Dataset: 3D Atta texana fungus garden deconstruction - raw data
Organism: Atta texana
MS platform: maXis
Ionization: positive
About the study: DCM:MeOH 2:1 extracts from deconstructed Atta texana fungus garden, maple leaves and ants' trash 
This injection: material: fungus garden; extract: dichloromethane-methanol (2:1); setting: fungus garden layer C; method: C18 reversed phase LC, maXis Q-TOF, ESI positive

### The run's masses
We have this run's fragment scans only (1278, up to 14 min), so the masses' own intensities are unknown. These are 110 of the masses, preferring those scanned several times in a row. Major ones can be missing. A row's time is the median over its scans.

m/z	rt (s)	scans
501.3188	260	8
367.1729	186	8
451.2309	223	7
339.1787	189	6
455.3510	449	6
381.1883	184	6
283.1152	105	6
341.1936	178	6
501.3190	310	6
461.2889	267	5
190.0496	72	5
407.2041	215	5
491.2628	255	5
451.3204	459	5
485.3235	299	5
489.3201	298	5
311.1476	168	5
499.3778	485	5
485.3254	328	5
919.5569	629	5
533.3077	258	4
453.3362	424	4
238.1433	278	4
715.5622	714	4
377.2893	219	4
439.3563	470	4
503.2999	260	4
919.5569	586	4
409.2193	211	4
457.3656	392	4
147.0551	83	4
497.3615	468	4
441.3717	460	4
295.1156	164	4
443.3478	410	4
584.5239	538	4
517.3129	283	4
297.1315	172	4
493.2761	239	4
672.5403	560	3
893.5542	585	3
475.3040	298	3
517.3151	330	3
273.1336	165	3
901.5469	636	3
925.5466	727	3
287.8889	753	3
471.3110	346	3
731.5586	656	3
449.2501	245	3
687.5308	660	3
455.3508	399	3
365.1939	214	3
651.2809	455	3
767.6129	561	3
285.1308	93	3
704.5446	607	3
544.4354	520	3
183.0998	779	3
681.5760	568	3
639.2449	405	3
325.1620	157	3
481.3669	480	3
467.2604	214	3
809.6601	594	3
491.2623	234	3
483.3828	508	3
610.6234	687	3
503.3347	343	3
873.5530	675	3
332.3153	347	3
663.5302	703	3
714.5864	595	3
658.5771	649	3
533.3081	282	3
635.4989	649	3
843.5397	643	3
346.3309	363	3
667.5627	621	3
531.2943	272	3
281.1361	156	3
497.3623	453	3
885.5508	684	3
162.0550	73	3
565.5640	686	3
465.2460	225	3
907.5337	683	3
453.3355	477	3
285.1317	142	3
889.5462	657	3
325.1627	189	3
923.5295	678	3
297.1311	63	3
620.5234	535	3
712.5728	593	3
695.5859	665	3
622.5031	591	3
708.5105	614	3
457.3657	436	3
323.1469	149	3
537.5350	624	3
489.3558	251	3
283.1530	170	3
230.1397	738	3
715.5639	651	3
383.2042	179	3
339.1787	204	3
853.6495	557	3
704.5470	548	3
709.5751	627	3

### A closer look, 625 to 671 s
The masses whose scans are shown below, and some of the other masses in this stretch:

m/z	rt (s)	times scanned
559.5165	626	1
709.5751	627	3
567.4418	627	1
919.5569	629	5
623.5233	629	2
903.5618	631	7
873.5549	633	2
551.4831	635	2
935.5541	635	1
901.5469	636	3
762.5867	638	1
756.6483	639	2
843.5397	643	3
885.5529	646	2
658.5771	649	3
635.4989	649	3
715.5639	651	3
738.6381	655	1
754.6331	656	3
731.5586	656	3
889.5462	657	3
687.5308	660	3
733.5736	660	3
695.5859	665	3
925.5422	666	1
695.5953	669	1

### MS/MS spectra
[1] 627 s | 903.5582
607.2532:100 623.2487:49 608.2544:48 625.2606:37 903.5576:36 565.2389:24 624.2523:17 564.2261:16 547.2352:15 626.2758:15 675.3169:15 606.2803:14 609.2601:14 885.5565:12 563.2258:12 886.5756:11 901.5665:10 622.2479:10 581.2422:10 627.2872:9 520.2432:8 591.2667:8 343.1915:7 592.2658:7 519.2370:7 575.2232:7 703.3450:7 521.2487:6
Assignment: Ion C55H75N4O7+, likely [M+H]+ of C55H74N4O7; structure open. This scan alone may not settle the call. (p = 0.79).
Fragment ions:
- 903.5576: C55H75N4O7+ (precursor)
- 703.3450: C42H47N4O6+
- 675.3169: C40H43N4O6+
- 626.2758: C35H38N4O7+•
- 623.2487: C35H35N4O7+
- 607.2532: C35H35N4O6+
- 606.2803: C36H38N4O5+•
- 592.2658: C37H38NO6+
- 564.2261: C34H32N2O6+•
- 563.2258: C33H31N4O5+
- 547.2352: C33H31N4O4+
- 520.2432: C29H34N3O6+

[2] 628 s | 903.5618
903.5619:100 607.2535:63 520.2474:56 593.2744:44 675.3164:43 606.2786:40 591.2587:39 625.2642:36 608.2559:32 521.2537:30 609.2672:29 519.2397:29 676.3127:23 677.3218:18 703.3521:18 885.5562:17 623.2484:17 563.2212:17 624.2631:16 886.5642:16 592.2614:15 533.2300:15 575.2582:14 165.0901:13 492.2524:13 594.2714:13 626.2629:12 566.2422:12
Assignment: Ion C55H75N4O7+, likely [M+H]+ of C55H74N4O7; structure open. (p = 0.74).
Fragment ions:
- 886.5642: C55H74N4O6+•
- 885.5562: C55H73N4O6+ loss of H2O
- 703.3521: C42H47N4O6+
- 677.3218: C41H45N2O7+
- 676.3127: C41H44N2O7+•
- 675.3164: C40H43N4O6+
- 625.2642: C35H37N4O7+
- 623.2484: C35H35N4O7+
- 609.2672: C35H37N4O6+
- 607.2535: C35H35N4O6+
- 594.2714: C36H38N2O6+•
- 593.2744: C35H37N4O5+
- 591.2587: C35H35N4O5+
- 566.2422: C34H34N2O6+•
- 520.2474: C34H34NO4+
- 492.2524: C33H34NO3+
- 165.0901: C10H13O2+

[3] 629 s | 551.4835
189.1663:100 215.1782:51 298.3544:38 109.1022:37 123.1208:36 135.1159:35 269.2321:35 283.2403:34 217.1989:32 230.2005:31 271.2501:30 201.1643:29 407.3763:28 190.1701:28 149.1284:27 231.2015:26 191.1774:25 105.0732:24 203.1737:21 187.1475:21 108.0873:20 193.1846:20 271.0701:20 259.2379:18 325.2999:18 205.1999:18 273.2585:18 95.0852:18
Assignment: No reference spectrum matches. Formula: undetermined. Fragments with one fitting formula: 149.1284 C6H17N2O2+, 95.0852 C7H11+.

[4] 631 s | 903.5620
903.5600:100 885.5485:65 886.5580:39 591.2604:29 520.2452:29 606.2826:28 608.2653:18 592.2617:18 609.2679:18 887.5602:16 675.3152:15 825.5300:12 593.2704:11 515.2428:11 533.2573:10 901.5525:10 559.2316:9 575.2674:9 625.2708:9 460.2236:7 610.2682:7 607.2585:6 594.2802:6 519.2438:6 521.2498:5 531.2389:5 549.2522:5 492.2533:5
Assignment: Ion C55H75N4O7+, likely [M+H]+ of C55H74N4O7; structure open. (p = 0.81). Likely class: Tetrapyrroles and derivatives.
Fragment ions:
- 903.5600: C55H75N4O7+ (precursor)
- 886.5580: C55H74N4O6+•
- 885.5485: C55H73N4O6+ loss of H2O
- 825.5300: C53H69N4O4+ loss of C2H6O3
- 675.3152: C40H43N4O6+
- 610.2682: C36H38N2O7+•
- 609.2679: C35H37N4O6+
- 608.2653: C37H38NO7+
- 606.2826: C38H40NO6+
- 591.2604: C35H35N4O5+
- 575.2674: C35H35N4O4+
- 559.2316: C34H31N4O4+
- 533.2573: C35H35NO4+•
- 492.2533: C33H34NO3+
- 460.2236: C27H30N3O4+

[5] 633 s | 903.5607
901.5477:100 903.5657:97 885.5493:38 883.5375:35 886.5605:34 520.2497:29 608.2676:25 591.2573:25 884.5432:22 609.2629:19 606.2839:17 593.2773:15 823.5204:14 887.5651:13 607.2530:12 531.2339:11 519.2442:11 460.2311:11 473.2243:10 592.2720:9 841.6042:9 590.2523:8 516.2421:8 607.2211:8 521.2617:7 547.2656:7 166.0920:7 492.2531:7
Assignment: Ion C55H75N4O7+, likely [M+H]+ of C55H74N4O7; structure open. This scan alone may not settle the call. (p = 0.77).
Fragment ions:
- 903.5657: C55H75N4O7+ (precursor)
- 886.5605: C55H74N4O6+•
- 885.5493: C55H73N4O6+ loss of H2O
- 884.5432: C55H72N4O6+•
- 607.2530: C35H35N4O6+
- 607.2211: C34H31N4O7+
- 606.2839: C38H40NO6+
- 593.2773: C35H37N4O5+
- 591.2573: C35H35N4O5+
- 590.2523: C37H36NO6+
- 531.2339: C30H33N3O6+•
- 521.2617: C30H37N2O6+
- 520.2497: C34H34NO4+
- 492.2531: C33H34NO3+

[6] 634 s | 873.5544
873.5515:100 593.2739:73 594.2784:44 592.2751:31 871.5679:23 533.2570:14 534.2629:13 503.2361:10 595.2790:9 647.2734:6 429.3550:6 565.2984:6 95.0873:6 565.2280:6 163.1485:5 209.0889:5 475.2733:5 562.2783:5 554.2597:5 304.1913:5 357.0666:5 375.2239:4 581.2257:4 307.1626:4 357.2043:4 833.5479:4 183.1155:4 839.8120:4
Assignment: Reads as siloxane background ion. This scan alone may not settle the call. (p = 0.93)

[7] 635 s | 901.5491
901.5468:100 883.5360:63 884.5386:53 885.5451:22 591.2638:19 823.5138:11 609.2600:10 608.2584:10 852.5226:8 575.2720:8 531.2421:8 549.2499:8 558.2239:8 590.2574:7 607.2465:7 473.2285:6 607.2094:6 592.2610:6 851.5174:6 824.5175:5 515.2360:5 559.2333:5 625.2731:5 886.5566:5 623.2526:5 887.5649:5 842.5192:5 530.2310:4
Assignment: Tentative composition C55H73N4O7+. This scan alone may not settle the call. (p = 0.71).
Fragment ions:
- 901.5468: C55H73N4O7+ (precursor)
- 883.5360: C55H71N4O6+ loss of H2O
- 824.5175: C50H70N3O7+ loss of C5H3N
- 823.5138: C53H67N4O4+ loss of C2H6O3
- 623.2526: C35H35N4O7+
- 609.2600: C36H37N2O7+
- 607.2465: C36H35N2O7+
- 591.2638: C37H37NO6+•
- 575.2720: C33H39N2O7+
- 559.2333: C34H31N4O4+
- 558.2239: C31H32N3O7+
- 549.2499: C33H33N4O4+
- 531.2421: C35H33NO4+•
- 530.2310: C35H32NO4+
- 473.2285: C25H33N2O7+

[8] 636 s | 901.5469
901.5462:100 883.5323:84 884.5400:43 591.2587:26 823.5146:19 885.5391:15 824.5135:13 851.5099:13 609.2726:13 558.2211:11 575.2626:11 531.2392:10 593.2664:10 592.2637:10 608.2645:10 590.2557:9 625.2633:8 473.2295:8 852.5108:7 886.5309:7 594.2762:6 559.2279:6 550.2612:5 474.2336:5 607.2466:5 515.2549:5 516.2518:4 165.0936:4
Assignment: Tentative composition C55H73N4O7+. This scan alone may not settle the call. (p = 0.73).
Fragment ions:
- 901.5462: C55H73N4O7+ (precursor)
- 884.5400: C55H72N4O6+•
- 883.5323: C55H71N4O6+ loss of H2O
- 851.5099: C54H67N4O5+
- 824.5135: C54H68N2O5+•
- 823.5146: C53H67N4O4+ loss of C2H6O3
- 625.2633: C35H37N4O7+
- 609.2726: C35H37N4O6+
- 608.2645: C37H38NO7+
- 593.2664: C36H37N2O6+
- 591.2587: C35H35N4O5+
- 590.2557: C37H36NO6+
- 558.2211: C31H32N3O7+
- 516.2518: C35H34NO3+

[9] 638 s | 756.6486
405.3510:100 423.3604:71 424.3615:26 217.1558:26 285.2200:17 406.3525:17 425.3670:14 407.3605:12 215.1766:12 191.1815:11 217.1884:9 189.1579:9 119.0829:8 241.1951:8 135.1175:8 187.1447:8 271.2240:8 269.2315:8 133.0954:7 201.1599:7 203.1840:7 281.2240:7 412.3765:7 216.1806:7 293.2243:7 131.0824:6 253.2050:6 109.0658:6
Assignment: Ion C48H86NO5+, likely [M+NH4]+ of C48H82O5; structure open. (p = 0.78).
Fragment ions:
- 423.3604: C30H47O+
- 412.3765: C25H50NO3+
- 405.3510: C30H45+
- 285.2200: C20H29O+
- 241.1951: C18H25+

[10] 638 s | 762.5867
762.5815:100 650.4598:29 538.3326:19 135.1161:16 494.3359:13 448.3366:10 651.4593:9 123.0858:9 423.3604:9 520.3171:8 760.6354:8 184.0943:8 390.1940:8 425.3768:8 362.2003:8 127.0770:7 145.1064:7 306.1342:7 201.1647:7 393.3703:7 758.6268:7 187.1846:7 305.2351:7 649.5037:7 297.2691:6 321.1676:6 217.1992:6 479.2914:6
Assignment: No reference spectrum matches. Formula: undetermined.

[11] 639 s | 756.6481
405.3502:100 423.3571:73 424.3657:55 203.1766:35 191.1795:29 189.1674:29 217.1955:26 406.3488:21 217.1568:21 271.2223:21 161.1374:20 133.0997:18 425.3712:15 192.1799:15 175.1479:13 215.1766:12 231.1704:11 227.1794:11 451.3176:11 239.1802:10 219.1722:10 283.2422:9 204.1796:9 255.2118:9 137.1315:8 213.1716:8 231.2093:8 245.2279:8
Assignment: Tentative composition C48H86NO5+. Much of the strong signal is not assigned to this ion.

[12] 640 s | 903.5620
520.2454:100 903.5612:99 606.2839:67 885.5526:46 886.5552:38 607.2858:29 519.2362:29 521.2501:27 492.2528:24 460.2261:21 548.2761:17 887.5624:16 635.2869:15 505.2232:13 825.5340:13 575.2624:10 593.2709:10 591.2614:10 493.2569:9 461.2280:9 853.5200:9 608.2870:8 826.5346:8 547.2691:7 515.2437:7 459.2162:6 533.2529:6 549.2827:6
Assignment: Ion C55H75N4O7+, likely [M+H]+ of C55H74N4O7; structure open. This scan alone may not settle the call. (p = 0.77).
Fragment ions:
- 903.5612: C55H75N4O7+ (precursor)
- 886.5552: C55H74N4O6+•
- 885.5526: C55H73N4O6+ loss of H2O
- 826.5346: C50H72N3O7+ loss of C5H3N
- 825.5340: C53H69N4O4+ loss of C2H6O3
- 635.2869: C37H39N4O6+
- 606.2839: C38H40NO6+
- 591.2614: C35H35N4O5+
- 548.2761: C31H38N3O6+
- 492.2528: C33H34NO3+
- 460.2261: C32H30NO2+

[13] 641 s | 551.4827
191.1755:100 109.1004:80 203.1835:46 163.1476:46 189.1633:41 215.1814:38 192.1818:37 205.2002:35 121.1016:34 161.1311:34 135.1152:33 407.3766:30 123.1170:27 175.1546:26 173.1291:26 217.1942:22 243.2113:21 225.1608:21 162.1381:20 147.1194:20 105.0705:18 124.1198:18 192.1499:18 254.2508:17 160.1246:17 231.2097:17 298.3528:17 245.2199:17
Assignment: Tentative composition C38H63O2+. This scan alone may not settle the call.

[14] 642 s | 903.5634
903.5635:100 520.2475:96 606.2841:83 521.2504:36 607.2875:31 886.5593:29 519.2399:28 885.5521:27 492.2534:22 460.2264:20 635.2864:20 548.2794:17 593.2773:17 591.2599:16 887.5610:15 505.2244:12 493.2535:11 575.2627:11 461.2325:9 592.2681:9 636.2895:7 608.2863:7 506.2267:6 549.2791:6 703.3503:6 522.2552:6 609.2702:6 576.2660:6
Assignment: Ion C55H75N4O7+, likely [M+H]+ of C55H74N4O7; structure open. This scan alone may not settle the call. (p = 0.76).
Fragment ions:
- 903.5635: C55H75N4O7+ (precursor)
- 886.5593: C55H74N4O6+•
- 885.5521: C55H73N4O6+ loss of H2O
- 703.3503: C42H47N4O6+
- 635.2864: C37H39N4O6+
- 609.2702: C35H37N4O6+
- 606.2841: C38H40NO6+
- 593.2773: C35H37N4O5+
- 592.2681: C37H38NO6+
- 591.2599: C35H35N4O5+
- 575.2627: C35H35N4O4+
- 548.2794: C36H38NO4+
- 520.2475: C34H34NO4+
- 506.2267: C28H32N3O6+
- 505.2244: C31H29N4O3+
- 493.2535: C37H33O+
- 492.2534: C33H34NO3+
- 460.2264: C32H30NO2+

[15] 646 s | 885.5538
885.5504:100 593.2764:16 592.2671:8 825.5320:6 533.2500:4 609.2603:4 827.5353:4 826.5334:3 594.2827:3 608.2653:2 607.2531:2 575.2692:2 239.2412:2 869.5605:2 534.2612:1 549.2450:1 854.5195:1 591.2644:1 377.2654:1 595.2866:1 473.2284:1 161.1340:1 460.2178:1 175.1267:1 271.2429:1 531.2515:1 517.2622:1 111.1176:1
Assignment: Ion C55H73N4O6+, likely [M+H]+ of C55H72N4O6; structure open. (p = 0.74). Likely class: Tetrapyrroles and derivatives. This scan alone may not settle the call.
Candidates for C55H72N4O6 [M+H]+, with the chance of each:
- 0.16 Pheophytin-b, C=Cc1c(C)c2cc3nc(c4c5[nH]c(cc6nc(cc1[nH]2)C(C=O)=C6CC)c(C)c5C(=O)C4C(=O)OC)C(CCC(=O)OCC=C(C)CCCC(C)CCCC(C)CCCC(C)C)C3C
- 0.08 C=CC1=C(C)c2cc3[nH]c(c4c5nc(cc6[nH]c(cc1n2)c(C=O)c6CC)C(C)=C5C(=O)C4C(=O)OC)C(CCC(=O)OCC=C(C)CCCC(C)CCCC(C)CCCC(C)C)C3C
- 0.03 CCC1=C(C)c2cc3[nH]c(cc4nc(c5c6[nH]c(cc1n2)c(C)c6C(O)=C5C(=O)OC)C(CCC(=O)OCC=C(C)CCCC(C)CCCC(C)CCCC(C)C)=C4C)c(C)c3C(C)=O
- 0.03 CCC1=C(C)c2cc3[nH]c(cc4nc(c5c6[nH]c(cc1n2)c(C)c6C(=O)C=5C(=O)OC)C(CCC(=O)OCC=C(C)CCCC(C)CCCC(C)CCCC(C)C)=C4C)c(C)c3=C(C)O
- 0.03 C=CC1=C(CO)c2cc3[nH]c(cc4nc(c5c6[nH]c(cc1n2)c(C)c6C(O)=C5C(=O)OC)C(CCC(=O)OCC=C(C)CCCC(C)CCCC(C)CCCC(C)C)C4C)c(C)c3C=C
- 0.67 something else
Fragment ions:
- 885.5504: C55H73N4O6+ (precursor)
- 827.5353: C54H71N2O5+ loss of CH2N2O
- 825.5320: C53H69N4O4+ loss of C2H4O2
- 608.2653: C35H36N4O6+•
- 607.2531: C35H35N4O6+
- 593.2764: C35H37N4O5+
- 592.2671: C37H38NO6+
- 533.2500: C30H35N3O6+•
- 531.2515: C36H35O4+
- 473.2284: C37H29+
- 377.2654: C18H37N2O6+
- 271.2429: C20H31+
- 111.1176: C8H15+

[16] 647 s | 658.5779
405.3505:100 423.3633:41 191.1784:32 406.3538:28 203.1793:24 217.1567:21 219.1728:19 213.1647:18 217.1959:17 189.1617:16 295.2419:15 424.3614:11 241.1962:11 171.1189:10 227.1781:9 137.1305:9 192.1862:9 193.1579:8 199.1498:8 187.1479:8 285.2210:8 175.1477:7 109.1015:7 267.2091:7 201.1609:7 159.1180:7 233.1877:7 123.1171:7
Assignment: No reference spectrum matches. Formula: undetermined. Fragments with one fitting formula: 123.1171 C9H15+, 109.1015 C8H13+.

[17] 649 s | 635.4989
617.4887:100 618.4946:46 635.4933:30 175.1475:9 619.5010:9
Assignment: Formula only (level 4): C37H66N2O6, [M+H]+.
Fragment ions:
- 635.4933: C37H67N2O6+ (precursor)
- 617.4887: C37H65N2O5+ loss of H2O
- 175.1475: C13H19+

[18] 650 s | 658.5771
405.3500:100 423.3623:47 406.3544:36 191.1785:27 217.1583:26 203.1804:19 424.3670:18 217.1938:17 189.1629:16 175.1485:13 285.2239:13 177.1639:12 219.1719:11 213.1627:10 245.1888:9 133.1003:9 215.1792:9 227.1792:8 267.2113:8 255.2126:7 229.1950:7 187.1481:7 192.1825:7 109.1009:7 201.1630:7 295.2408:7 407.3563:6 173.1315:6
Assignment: Composition C42H76NO4+; not identified further. Much of the strong signal is not assigned to this ion.

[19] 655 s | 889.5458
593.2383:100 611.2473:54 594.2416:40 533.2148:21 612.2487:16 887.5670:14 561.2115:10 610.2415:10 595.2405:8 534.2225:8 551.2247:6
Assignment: Tentative composition C54H73N4O7+. The call may need more than this one scan. (p = 0.60).
Fragment ions:
- 611.2473: C34H35N4O7+
- 610.2415: C34H34N4O7+•
- 593.2383: C34H33N4O6+
- 561.2115: C33H29N4O5+
- 534.2225: C29H32N3O7+
- 533.2148: C29H31N3O7+•

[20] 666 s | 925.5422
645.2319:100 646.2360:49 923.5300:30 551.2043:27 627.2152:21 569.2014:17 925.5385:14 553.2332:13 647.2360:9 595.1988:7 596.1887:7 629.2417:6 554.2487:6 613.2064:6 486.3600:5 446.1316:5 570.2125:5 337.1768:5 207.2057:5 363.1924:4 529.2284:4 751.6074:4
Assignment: Ion C55H74N4NaO7+, likely [M+Na]+ of C55H74N4O7; structure open. (p = 0.76). Likely class: Tetrapyrroles and derivatives. Another ion of the same compound would help confirm this.
Fragment ions:
- 925.5385: C55H74N4NaO7+ (precursor)
- 645.2319: C35H34N4NaO7+
- 613.2064: C34H30N4NaO6+
- 554.2487: C32H37NNaO6+
- 529.2284: C29H34N2NaO6+
- 446.1316: C22H21N3NaO6+

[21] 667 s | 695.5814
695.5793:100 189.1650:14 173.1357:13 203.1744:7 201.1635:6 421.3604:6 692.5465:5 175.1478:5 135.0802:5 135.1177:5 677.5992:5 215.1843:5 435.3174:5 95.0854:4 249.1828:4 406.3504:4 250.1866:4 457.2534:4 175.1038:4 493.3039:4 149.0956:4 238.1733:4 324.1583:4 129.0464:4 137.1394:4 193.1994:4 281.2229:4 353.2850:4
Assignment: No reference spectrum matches. Formula: undetermined. Fragments with one fitting formula: 95.0854 C7H11+.

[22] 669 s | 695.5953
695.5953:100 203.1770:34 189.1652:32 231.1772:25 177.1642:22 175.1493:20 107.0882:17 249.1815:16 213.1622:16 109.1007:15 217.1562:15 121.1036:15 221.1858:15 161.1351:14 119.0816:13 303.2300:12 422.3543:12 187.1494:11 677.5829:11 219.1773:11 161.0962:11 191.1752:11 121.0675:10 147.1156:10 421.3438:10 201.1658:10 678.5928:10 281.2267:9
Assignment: Tentative composition C46H79O4+.

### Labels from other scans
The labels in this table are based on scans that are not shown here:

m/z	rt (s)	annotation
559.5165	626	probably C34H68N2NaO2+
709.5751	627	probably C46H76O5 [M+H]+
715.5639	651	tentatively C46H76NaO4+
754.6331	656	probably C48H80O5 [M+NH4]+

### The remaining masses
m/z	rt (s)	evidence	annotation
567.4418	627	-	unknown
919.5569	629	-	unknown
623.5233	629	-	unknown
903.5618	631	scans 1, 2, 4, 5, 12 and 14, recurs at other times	probably C55H74N4O7 [M+H]+ (perhaps background, or a peak's tail)
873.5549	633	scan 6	probably a siloxane background ion
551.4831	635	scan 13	tentatively C38H63O2+
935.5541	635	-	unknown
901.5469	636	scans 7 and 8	tentatively C55H73N4O7+
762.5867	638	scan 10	unknown
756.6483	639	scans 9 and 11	probably C48H82O5 [M+NH4]+
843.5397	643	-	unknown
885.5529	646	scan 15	probably C55H72N4O6 [M+H]+
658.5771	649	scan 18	probably C42H76NO4+ (the spectrum may be mixed)
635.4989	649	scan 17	probably C37H66N2O6 [M+H]+
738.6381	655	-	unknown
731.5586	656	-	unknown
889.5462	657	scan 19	tentatively C54H73N4O7+
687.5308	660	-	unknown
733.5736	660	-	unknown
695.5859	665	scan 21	unknown
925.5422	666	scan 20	probably C55H74N4O7 [M+Na]+
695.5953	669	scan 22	tentatively C46H79O4+